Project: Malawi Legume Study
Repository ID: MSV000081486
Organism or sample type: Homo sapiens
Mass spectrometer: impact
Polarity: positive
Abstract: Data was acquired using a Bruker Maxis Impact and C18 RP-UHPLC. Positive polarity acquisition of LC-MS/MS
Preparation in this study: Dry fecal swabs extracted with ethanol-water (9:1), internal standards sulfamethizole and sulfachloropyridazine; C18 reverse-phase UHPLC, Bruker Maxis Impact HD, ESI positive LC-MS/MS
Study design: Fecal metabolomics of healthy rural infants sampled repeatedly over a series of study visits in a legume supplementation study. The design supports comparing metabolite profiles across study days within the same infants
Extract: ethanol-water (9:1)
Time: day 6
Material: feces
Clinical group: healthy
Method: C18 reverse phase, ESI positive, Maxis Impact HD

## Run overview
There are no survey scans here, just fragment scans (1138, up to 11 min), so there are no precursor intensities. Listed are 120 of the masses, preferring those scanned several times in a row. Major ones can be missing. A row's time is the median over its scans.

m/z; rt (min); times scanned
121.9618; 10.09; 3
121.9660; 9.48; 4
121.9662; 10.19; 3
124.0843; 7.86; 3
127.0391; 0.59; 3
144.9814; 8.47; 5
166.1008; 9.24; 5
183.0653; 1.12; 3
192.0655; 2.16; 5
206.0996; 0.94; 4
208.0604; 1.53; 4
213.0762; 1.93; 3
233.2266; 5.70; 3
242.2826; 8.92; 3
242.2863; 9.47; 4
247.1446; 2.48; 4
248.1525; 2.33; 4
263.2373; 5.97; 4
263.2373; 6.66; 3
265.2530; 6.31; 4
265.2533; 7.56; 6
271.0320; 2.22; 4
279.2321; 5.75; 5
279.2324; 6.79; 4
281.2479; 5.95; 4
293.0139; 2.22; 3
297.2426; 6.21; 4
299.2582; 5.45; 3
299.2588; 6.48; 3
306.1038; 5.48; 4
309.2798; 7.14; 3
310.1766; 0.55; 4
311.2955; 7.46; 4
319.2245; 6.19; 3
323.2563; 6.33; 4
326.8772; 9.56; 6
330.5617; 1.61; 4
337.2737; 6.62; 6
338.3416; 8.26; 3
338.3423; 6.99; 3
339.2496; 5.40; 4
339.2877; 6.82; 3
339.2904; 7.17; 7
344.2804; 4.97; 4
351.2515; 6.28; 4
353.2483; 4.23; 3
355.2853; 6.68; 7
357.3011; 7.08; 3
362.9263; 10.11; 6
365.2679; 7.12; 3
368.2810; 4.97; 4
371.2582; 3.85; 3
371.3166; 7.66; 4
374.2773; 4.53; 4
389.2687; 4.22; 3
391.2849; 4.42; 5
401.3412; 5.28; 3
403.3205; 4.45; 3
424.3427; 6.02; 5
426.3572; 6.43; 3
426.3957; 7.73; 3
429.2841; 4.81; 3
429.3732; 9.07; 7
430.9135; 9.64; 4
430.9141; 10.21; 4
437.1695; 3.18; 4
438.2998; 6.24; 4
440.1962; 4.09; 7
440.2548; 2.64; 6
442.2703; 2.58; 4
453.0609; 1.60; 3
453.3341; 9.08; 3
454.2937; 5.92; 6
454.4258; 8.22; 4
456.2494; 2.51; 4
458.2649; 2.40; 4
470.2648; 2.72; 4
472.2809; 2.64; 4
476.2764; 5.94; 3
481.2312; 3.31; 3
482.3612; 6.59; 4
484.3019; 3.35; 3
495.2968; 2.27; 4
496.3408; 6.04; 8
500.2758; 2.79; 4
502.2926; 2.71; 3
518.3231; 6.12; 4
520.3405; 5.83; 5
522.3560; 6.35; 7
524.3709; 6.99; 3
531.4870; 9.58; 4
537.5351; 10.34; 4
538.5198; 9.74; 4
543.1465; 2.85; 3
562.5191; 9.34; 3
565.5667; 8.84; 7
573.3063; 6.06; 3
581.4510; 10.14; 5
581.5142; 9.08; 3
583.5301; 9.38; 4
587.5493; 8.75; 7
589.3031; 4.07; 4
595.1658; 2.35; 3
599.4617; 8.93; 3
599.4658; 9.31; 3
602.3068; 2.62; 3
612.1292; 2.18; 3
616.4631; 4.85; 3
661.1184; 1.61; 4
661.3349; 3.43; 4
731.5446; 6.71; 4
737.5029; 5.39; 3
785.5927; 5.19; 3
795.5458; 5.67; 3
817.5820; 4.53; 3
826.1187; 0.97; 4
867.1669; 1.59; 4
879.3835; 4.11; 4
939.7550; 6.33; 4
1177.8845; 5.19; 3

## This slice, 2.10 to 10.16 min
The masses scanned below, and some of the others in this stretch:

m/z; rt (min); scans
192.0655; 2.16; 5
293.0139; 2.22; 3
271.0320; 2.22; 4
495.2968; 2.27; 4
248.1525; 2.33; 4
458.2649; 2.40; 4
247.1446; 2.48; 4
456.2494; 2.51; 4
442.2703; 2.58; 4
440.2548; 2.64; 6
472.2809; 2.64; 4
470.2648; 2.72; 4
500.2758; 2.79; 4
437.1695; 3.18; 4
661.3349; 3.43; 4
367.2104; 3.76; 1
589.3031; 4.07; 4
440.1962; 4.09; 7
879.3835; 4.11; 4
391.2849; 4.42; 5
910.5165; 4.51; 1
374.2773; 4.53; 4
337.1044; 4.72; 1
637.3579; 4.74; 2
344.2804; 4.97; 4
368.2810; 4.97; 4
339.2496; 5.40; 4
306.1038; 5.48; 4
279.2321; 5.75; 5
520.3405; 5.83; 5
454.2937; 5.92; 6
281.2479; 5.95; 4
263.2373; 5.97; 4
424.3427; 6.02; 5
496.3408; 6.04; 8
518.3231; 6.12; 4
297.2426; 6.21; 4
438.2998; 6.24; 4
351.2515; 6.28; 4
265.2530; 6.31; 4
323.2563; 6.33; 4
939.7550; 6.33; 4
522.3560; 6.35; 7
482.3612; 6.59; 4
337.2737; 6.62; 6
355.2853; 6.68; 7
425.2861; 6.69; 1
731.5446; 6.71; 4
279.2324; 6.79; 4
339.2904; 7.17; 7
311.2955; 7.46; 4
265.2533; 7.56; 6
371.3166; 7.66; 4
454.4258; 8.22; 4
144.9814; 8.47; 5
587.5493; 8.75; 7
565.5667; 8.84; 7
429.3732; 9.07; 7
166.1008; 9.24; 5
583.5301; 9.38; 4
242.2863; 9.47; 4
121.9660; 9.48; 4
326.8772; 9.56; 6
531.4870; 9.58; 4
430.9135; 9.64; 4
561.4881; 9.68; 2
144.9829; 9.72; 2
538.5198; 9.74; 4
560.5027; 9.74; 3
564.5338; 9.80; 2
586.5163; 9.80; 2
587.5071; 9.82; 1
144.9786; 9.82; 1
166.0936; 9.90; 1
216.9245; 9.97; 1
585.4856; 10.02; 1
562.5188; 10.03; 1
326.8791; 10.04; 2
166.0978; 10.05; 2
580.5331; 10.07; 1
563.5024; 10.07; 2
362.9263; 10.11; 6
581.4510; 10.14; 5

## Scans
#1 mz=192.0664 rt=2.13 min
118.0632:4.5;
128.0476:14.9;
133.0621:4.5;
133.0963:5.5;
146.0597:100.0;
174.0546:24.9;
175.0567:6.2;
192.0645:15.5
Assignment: Likely formula C10H9NO3 ([M+H]+, ion C10H10NO3+). This scan alone may not settle the call. Estimated probability 0.92.
Chance of each structure for C10H9NO3 [M+H]+:
  (2-oxo-2,3-dihydro-1H-indol-3-yl)acetic acid, O=C(O)CC1C(O)=Nc2ccccc21, p=35%
  not listed, p=65%
Assigned peaks:
  146.0597: C9H8NO+ loss of CH2O2
  174.0546: C10H8NO2+ loss of H2O
  192.0645: C10H10NO3+ (precursor)

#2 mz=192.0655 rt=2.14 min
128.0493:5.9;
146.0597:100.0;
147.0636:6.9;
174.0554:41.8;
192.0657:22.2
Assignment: Likely (2-oxo-2,3-dihydro-1H-indol-3-yl)acetic acid, O=C(O)CC1C(O)=Nc2ccccc21 (C10H9NO3, [M+H]+). Estimated probability 0.78.
Chance of each structure for C10H9NO3 [M+H]+:
  (2-oxo-2,3-dihydro-1H-indol-3-yl)acetic acid, O=C(O)CC1C(O)=Nc2ccccc21, p=78%
  4-hydroxy-1,2-dihydroquinoline-2-carboxylic acid, O=C(O)C1C=C(O)c2ccccc2N1, p=3%
  not listed, p=19%
Assigned peaks:
  128.0493: C9H6N+ loss of CH2O2 + H2O
  146.0597: C9H8NO+ loss of CH2O2
  174.0554: C10H8NO2+ loss of H2O
  192.0657: C10H10NO3+ (precursor)

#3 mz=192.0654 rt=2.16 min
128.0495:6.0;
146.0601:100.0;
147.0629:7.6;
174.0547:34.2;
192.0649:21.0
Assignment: Likely (2-oxo-2,3-dihydro-1H-indol-3-yl)acetic acid, O=C(O)CC1C(O)=Nc2ccccc21 (C10H9NO3, [M+H]+). Estimated probability 0.78.
Chance of each structure for C10H9NO3 [M+H]+:
  (2-oxo-2,3-dihydro-1H-indol-3-yl)acetic acid, O=C(O)CC1C(O)=Nc2ccccc21, p=78%
  4-hydroxy-1,2-dihydroquinoline-2-carboxylic acid, O=C(O)C1C=C(O)c2ccccc2N1, p=3%
  not listed, p=19%
Assigned peaks:
  128.0495: C9H6N+ loss of CH2O2 + H2O
  146.0601: C9H8NO+ loss of CH2O2
  174.0547: C10H8NO2+ loss of H2O
  192.0649: C10H10NO3+ (precursor)

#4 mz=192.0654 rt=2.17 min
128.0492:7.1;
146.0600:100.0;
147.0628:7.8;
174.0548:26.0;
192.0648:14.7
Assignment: Likely (2-oxo-2,3-dihydro-1H-indol-3-yl)acetic acid, O=C(O)CC1C(O)=Nc2ccccc21 (C10H9NO3, [M+H]+). Estimated probability 0.78.
Chance of each structure for C10H9NO3 [M+H]+:
  (2-oxo-2,3-dihydro-1H-indol-3-yl)acetic acid, O=C(O)CC1C(O)=Nc2ccccc21, p=78%
  4-hydroxy-1,2-dihydroquinoline-2-carboxylic acid, O=C(O)C1C=C(O)c2ccccc2N1, p=3%
  not listed, p=19%
Assigned peaks:
  128.0492: C9H6N+ loss of CH2O2 + H2O
  146.0600: C9H8NO+ loss of CH2O2
  174.0548: C10H8NO2+ loss of H2O
  192.0648: C10H10NO3+ (precursor)

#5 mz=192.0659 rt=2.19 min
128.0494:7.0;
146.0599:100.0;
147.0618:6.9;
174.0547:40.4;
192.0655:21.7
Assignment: Likely (2-oxo-2,3-dihydro-1H-indol-3-yl)acetic acid, O=C(O)CC1C(O)=Nc2ccccc21 (C10H9NO3, [M+H]+). Estimated probability 0.78.
Chance of each structure for C10H9NO3 [M+H]+:
  (2-oxo-2,3-dihydro-1H-indol-3-yl)acetic acid, O=C(O)CC1C(O)=Nc2ccccc21, p=78%
  4-hydroxy-1,2-dihydroquinoline-2-carboxylic acid, O=C(O)C1C=C(O)c2ccccc2N1, p=3%
  not listed, p=19%
Assigned peaks:
  128.0494: C9H6N+ loss of CH2O2 + H2O
  146.0599: C9H8NO+ loss of CH2O2
  174.0547: C10H8NO2+ loss of H2O
  192.0655: C10H10NO3+ (precursor)

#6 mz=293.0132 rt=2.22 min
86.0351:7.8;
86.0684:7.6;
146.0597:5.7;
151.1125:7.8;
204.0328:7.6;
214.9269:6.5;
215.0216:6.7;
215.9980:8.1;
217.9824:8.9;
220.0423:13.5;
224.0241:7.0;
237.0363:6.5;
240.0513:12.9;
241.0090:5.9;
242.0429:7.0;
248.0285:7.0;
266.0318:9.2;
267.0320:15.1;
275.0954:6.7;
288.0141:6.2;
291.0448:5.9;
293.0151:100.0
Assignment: Tentative composition C9H10N4NaO2S2+. This scan alone may not settle the call.

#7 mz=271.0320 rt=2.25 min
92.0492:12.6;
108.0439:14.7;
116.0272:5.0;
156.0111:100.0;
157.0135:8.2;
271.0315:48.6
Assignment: [M+H]+ of sulfamethizole (C9H10N4O2S2); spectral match. c1cc(S(=O)(=O)Nc2nnc(C)s2)ccc1N.
Assigned peaks:
  92.0492: C6H6N+ loss of C3H5N3O2S2
  108.0439: C6H6NO+ loss of C3H5N3OS2
  116.0272: C3H6N3S+ loss of C6H5NO2S
  156.0111: C6H6NO2S+ loss of C3H5N3S
  271.0315: C9H11N4O2S2+ (precursor)

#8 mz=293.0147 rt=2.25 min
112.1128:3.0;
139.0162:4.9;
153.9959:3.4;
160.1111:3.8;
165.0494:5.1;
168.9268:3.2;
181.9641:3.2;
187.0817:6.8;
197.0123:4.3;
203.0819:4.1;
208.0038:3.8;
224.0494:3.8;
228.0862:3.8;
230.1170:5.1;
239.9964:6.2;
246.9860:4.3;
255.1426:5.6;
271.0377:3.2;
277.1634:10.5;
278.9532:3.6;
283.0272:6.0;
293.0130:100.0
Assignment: Appears at about the same time as scan 7, and together they fit one molecule, C9H10N4O2S2, as [M+H]+ there and [M+Na]+ here. The ion is then C9H10N4NaO2S2+.

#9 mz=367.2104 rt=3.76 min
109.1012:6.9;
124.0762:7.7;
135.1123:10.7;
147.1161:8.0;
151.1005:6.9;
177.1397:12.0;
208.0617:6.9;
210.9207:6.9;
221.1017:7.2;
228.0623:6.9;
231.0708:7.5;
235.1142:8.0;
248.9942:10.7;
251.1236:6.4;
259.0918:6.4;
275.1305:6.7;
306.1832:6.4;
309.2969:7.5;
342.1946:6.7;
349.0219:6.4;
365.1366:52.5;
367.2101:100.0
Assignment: By mass alone: 147.1161 C11H15+, 135.1123 C5H15N2O2+, 124.0762 C7H10NO+, 109.1012 C8H13+. No formula scored well. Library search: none.

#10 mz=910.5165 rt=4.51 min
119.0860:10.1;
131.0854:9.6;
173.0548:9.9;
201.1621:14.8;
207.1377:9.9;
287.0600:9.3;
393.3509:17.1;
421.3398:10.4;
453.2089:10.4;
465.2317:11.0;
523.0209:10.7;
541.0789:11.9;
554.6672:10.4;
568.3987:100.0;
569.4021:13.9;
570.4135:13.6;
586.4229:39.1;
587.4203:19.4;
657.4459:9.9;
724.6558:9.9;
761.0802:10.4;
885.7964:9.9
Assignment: Tentative composition C47H76NO16+. Estimated probability 0.81.
Assigned peaks:
  119.0860: C9H11+
  131.0854: C10H11+
  207.1377: C13H19O2+
  287.0600: C8H15O11+
  393.3509: C29H45+
  453.2089: C33H27NO+•
  465.2317: C21H37O11+
  568.3987: C35H54NO5+
  570.4135: C35H56NO5+
  586.4229: C36H58O6+•
  587.4203: C35H57NO6+•

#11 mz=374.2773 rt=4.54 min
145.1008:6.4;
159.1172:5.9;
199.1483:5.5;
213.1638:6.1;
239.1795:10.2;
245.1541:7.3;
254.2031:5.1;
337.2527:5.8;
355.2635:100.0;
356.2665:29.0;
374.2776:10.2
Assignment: By mass alone: 159.1172 C12H15+, 145.1008 C11H13+. No formula scored well. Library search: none.

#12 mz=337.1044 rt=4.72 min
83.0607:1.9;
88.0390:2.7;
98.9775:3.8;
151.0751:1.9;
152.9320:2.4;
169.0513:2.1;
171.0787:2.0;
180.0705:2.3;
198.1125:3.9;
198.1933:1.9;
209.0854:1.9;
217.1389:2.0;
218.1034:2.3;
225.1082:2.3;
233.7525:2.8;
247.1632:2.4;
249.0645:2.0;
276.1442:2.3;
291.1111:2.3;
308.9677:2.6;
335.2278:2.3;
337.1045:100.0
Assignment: Tentative composition C18H18NaO5+. This ion alone may not settle the call.

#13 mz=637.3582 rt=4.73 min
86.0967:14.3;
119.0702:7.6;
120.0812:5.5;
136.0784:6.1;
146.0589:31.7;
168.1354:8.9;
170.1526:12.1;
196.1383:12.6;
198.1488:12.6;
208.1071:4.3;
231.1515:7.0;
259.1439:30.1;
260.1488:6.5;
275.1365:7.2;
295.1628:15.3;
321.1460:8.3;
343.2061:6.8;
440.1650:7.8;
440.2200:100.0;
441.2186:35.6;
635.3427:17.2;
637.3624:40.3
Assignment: By mass alone: 120.0812 C8H10N+, 119.0702 C5H11O3+, 86.0967 C5H12N+. No formula scored well. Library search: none.

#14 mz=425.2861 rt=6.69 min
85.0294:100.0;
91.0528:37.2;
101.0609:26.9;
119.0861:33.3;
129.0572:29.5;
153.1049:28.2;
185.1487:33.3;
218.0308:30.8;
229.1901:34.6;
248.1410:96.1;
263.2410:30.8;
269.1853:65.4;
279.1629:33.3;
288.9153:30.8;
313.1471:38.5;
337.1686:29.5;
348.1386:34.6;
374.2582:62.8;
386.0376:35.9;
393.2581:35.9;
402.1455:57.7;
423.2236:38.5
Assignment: Mass differences fit CH4O to 393.2581. By mass alone: 119.0861 C9H11+. No formula scored well. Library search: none.

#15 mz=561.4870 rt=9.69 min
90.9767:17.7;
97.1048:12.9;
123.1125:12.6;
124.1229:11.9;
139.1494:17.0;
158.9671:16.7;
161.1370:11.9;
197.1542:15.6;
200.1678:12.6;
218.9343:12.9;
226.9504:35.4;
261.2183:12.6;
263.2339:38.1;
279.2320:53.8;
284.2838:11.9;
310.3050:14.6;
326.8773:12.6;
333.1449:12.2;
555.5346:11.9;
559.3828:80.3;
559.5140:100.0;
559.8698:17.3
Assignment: Tentative composition C36H65O4+. This scan alone may not settle the call. Some main peaks are unassigned, so the spectrum may be mixed.

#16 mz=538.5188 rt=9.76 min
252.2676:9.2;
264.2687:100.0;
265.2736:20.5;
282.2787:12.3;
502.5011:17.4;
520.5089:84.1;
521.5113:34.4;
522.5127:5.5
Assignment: The fragments point to ceramide: Cer 18:1;O2/16:0, C34H67NO3, [M+H]+.
Assigned peaks:
  252.2676: C17H34N+
  264.2687: C18H34N+
  282.2787: C18H36NO+
  520.5089: C34H66NO2+ loss of H2O

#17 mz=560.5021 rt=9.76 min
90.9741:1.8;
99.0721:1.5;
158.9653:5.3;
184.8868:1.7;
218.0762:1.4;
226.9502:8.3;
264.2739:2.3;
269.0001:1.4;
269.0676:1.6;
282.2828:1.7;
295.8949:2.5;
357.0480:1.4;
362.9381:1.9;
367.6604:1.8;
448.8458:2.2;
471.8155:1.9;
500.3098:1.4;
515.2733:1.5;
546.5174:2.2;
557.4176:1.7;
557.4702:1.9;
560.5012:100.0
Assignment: Appears at about the same time as scan 16, and together they fit one molecule, C34H67NO3, as [M+H]+ there and [M+Na]+ here. Without that clue: Tentative composition C36H66NO3+. This scan alone may not settle the call.

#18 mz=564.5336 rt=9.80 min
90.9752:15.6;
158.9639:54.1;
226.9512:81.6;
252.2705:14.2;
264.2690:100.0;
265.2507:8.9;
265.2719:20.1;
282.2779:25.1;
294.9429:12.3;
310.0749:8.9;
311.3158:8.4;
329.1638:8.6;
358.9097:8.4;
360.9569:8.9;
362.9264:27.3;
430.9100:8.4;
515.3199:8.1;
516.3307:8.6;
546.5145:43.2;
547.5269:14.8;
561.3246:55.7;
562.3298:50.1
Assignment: The fragments point to ceramide: Cer 18:1;O2/18:1, C36H69NO3, [M+H]+. Double-bond positions are not determined.
Assigned peaks:
  264.2690: C18H34N+
  282.2779: C18H36NO+

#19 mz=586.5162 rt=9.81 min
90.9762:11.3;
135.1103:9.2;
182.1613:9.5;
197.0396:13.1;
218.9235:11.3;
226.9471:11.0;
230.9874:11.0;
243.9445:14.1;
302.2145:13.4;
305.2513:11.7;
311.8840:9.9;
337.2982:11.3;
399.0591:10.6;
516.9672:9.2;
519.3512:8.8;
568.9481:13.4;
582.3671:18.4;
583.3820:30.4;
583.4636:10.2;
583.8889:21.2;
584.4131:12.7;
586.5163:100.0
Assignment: Comes out with scan 18, and the two masses fit one molecule, C36H69NO3, as [M+H]+ there and [M+Na]+ here. The ion is then C36H69NNaO3+.

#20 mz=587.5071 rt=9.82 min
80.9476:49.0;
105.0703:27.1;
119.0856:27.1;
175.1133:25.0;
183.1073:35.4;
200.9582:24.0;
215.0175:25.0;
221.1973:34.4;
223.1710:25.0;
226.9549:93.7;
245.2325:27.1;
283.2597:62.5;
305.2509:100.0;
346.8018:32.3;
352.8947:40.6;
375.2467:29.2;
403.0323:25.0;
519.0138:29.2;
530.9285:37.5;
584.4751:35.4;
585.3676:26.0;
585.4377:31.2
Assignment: Tentative composition C38H67O4+. This scan alone may not settle the call.

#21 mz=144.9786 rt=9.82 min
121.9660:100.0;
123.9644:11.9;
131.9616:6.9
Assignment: Reads as inorganic or metal-containing ion. Estimated probability 0.80.

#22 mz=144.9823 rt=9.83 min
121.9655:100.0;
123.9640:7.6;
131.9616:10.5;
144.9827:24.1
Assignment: Reads as inorganic or metal-containing ion. Estimated probability 0.80.

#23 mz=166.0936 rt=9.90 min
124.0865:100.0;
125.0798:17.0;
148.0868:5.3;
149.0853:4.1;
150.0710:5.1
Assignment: No formula scored well. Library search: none.

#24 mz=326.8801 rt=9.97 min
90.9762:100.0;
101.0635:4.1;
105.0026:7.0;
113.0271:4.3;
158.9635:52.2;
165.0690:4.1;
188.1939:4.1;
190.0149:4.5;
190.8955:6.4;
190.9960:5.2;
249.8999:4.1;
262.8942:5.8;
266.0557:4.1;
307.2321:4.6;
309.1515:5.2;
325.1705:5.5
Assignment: Reads as inorganic or metal-containing ion. This scan alone may not settle the call. Estimated probability 0.65.

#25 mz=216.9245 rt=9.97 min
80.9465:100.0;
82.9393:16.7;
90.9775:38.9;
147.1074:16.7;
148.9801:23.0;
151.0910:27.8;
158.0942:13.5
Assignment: Reads as inorganic or metal-containing ion. Estimated probability 0.65.

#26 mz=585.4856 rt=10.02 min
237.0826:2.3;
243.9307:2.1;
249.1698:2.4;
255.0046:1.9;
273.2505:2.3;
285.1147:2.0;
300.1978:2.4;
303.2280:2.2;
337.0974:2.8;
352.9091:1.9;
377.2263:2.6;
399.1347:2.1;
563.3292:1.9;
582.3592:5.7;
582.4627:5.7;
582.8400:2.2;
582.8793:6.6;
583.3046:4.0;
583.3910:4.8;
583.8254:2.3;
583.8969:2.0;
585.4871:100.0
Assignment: Ion formula C36H66NaO4+; adduct and structure open. This scan alone may not settle the call.

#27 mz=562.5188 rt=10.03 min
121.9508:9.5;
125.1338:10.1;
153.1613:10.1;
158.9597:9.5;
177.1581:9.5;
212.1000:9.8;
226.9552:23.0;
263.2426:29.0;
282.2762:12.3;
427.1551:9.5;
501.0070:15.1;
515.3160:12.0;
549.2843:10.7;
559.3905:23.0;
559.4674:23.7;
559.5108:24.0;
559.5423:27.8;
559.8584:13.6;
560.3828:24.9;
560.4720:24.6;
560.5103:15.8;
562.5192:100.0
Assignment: Ion formula C36H68NO3+; adduct and structure open. This scan alone may not settle the call.

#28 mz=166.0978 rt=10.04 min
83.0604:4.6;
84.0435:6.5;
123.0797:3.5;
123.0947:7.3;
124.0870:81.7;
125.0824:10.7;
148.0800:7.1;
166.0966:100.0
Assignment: Likely formula C8H11N3O ([M+H]+, ion C8H12N3O+). This scan alone may not settle the call. Estimated probability 0.92.
Chance of each structure for C8H11N3O [M+H]+:
  N-(2,5-dimethylpyrimidin-4-yl)acetamide, CC(=O)Nc1nc(C)ncc1C (in silico), p=7%
  N-(2,6-dimethylpyrimidin-4-yl)acetamide, CC(=O)Nc1cc(C)nc(C)n1 (in silico), p=6%
  N-(4,6-dimethylpyrimidin-2-yl)acetamide, CC(=O)Nc1nc(C)cc(C)n1, p=5%
  not listed, p=82%
Assigned peaks:
  83.0604: C4H7N2+ loss of C4H5NO
  84.0435: C4H6NO+ loss of C4H6N2
  124.0870: C6H10N3+ loss of C2H2O
  166.0966: C8H12N3O+ (precursor)

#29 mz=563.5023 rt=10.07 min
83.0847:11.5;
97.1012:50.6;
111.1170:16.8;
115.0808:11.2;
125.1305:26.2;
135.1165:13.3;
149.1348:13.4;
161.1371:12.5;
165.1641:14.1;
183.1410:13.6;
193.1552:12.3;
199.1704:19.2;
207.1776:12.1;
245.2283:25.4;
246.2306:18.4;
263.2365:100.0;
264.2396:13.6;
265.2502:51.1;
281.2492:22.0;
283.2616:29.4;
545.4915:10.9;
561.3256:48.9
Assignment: Tentative composition C36H67O4+. This scan alone may not settle the call.

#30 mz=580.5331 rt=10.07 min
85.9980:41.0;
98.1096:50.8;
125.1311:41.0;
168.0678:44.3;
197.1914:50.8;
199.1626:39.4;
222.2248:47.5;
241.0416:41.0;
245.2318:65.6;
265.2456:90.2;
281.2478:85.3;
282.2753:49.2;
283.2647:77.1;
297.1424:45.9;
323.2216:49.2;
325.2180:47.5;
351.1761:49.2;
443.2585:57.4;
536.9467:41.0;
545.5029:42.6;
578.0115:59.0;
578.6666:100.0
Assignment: Tentative composition C36H70NO4+. This scan alone may not settle the call. Some main peaks are unassigned, so the spectrum may be mixed.

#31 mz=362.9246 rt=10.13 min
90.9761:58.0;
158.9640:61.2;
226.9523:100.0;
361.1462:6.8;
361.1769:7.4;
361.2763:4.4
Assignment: Reads as salt cluster ion. Estimated probability 0.80.

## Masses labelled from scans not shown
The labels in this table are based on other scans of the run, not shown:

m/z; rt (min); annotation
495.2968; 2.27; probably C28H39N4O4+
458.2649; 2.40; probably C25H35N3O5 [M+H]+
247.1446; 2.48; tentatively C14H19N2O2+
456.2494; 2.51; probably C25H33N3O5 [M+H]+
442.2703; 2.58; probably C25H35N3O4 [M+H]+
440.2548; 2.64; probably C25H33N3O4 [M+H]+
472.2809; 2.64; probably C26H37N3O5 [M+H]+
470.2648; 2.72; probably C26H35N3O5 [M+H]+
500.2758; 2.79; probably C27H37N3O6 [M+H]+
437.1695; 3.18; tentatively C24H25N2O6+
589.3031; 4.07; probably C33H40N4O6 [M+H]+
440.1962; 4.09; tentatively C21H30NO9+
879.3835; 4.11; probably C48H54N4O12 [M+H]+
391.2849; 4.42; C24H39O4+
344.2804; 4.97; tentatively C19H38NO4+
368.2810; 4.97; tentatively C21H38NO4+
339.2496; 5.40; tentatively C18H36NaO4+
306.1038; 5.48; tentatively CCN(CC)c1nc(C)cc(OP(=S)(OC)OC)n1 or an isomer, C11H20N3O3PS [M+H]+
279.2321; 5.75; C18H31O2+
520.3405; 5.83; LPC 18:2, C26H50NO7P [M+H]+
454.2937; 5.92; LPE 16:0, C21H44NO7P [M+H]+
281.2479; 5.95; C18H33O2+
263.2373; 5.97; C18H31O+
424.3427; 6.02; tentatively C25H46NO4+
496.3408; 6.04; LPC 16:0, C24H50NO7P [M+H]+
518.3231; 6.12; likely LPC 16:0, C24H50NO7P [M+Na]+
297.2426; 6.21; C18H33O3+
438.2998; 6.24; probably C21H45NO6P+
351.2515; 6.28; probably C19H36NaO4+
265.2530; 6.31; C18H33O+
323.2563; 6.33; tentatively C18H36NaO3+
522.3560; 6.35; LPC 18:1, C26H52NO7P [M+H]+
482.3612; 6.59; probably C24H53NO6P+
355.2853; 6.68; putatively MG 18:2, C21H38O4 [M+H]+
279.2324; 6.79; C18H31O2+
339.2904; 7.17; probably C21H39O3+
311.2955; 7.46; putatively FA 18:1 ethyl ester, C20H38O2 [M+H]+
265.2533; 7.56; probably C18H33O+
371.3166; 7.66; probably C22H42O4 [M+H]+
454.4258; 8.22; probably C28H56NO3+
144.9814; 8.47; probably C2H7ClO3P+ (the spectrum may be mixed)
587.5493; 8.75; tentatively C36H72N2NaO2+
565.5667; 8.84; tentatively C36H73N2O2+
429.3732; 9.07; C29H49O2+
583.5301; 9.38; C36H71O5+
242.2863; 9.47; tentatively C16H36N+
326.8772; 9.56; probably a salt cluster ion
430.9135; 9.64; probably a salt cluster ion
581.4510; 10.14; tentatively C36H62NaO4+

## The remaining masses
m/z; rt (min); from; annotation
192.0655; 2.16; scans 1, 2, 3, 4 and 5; likely (2-oxo-2,3-dihydro-1H-indol-3-yl)acetic acid, C10H9NO3 [M+H]+
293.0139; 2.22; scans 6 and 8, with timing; probably [M+Na]+ of the molecule that gives 271.0320 (putatively sulfamethizole), often an added standard
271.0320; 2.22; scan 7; putatively sulfamethizole, C9H10N4O2S2 [M+H]+, often an added standard
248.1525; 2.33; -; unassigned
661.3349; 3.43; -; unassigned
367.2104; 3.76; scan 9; unassigned
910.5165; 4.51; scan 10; tentatively C47H76NO16+
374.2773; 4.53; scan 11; unassigned
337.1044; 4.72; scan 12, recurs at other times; tentatively C18H18NaO5+ (perhaps background, or a peak's tail)
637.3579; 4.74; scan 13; unassigned
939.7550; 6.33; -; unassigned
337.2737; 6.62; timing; probably [M+H-H2O]+ of the molecule that gives 355.2853 (putatively MG 18:2)
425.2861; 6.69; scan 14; unassigned
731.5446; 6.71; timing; probably [2M+Na]+ of the molecule that gives 355.2853 (putatively MG 18:2)
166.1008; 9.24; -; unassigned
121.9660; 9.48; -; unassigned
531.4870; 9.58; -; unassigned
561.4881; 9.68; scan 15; tentatively C36H65O4+ (the spectrum may be mixed)
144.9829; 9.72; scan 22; probably an inorganic or metal-containing ion
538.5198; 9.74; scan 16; Cer 18:1;O2/16:0, C34H67NO3 [M+H]+
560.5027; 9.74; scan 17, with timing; tentatively C36H66NO3+, though it may just be [M+Na]+ of the molecule that gives 538.5198 (Cer 18:1;O2/16:0)
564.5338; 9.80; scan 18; Cer 18:1;O2/18:1, C36H69NO3 [M+H]+
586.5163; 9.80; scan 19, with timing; probably [M+Na]+ of the molecule that gives 564.5338 (Cer 18:1;O2/18:1)
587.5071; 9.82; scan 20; tentatively C38H67O4+
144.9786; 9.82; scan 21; probably an inorganic or metal-containing ion
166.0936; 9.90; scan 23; unassigned
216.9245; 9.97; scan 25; probably an inorganic or metal-containing ion
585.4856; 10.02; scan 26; probably C36H66NaO4+
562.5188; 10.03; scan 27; probably C36H68NO3+
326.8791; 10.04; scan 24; probably an inorganic or metal-containing ion
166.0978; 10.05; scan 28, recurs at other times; probably C8H11N3O [M+H]+ (perhaps background, or a peak's tail)
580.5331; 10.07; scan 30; tentatively C36H70NO4+ (the spectrum may be mixed)
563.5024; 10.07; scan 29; tentatively C36H67O4+
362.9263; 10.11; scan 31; probably a salt cluster ion

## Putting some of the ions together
- At 2.22 min, 2 masses probably come from one molecule, putatively sulfamethizole (C9H10N4O2S2), often an added standard: 271.0320 [M+H]+ and 293.0139 [M+Na]+.
- At 6.68 min, 3 masses probably come from one molecule, putatively MG 18:2 (C21H38O4): 355.2853 [M+H]+, 337.2737 [M+H-H2O]+ and 731.5446 [2M+Na]+.
- At 9.80 min, 2 masses probably come from one molecule, Cer 18:1;O2/18:1 (C36H69NO3): 564.5338 [M+H]+ and 586.5163 [M+Na]+.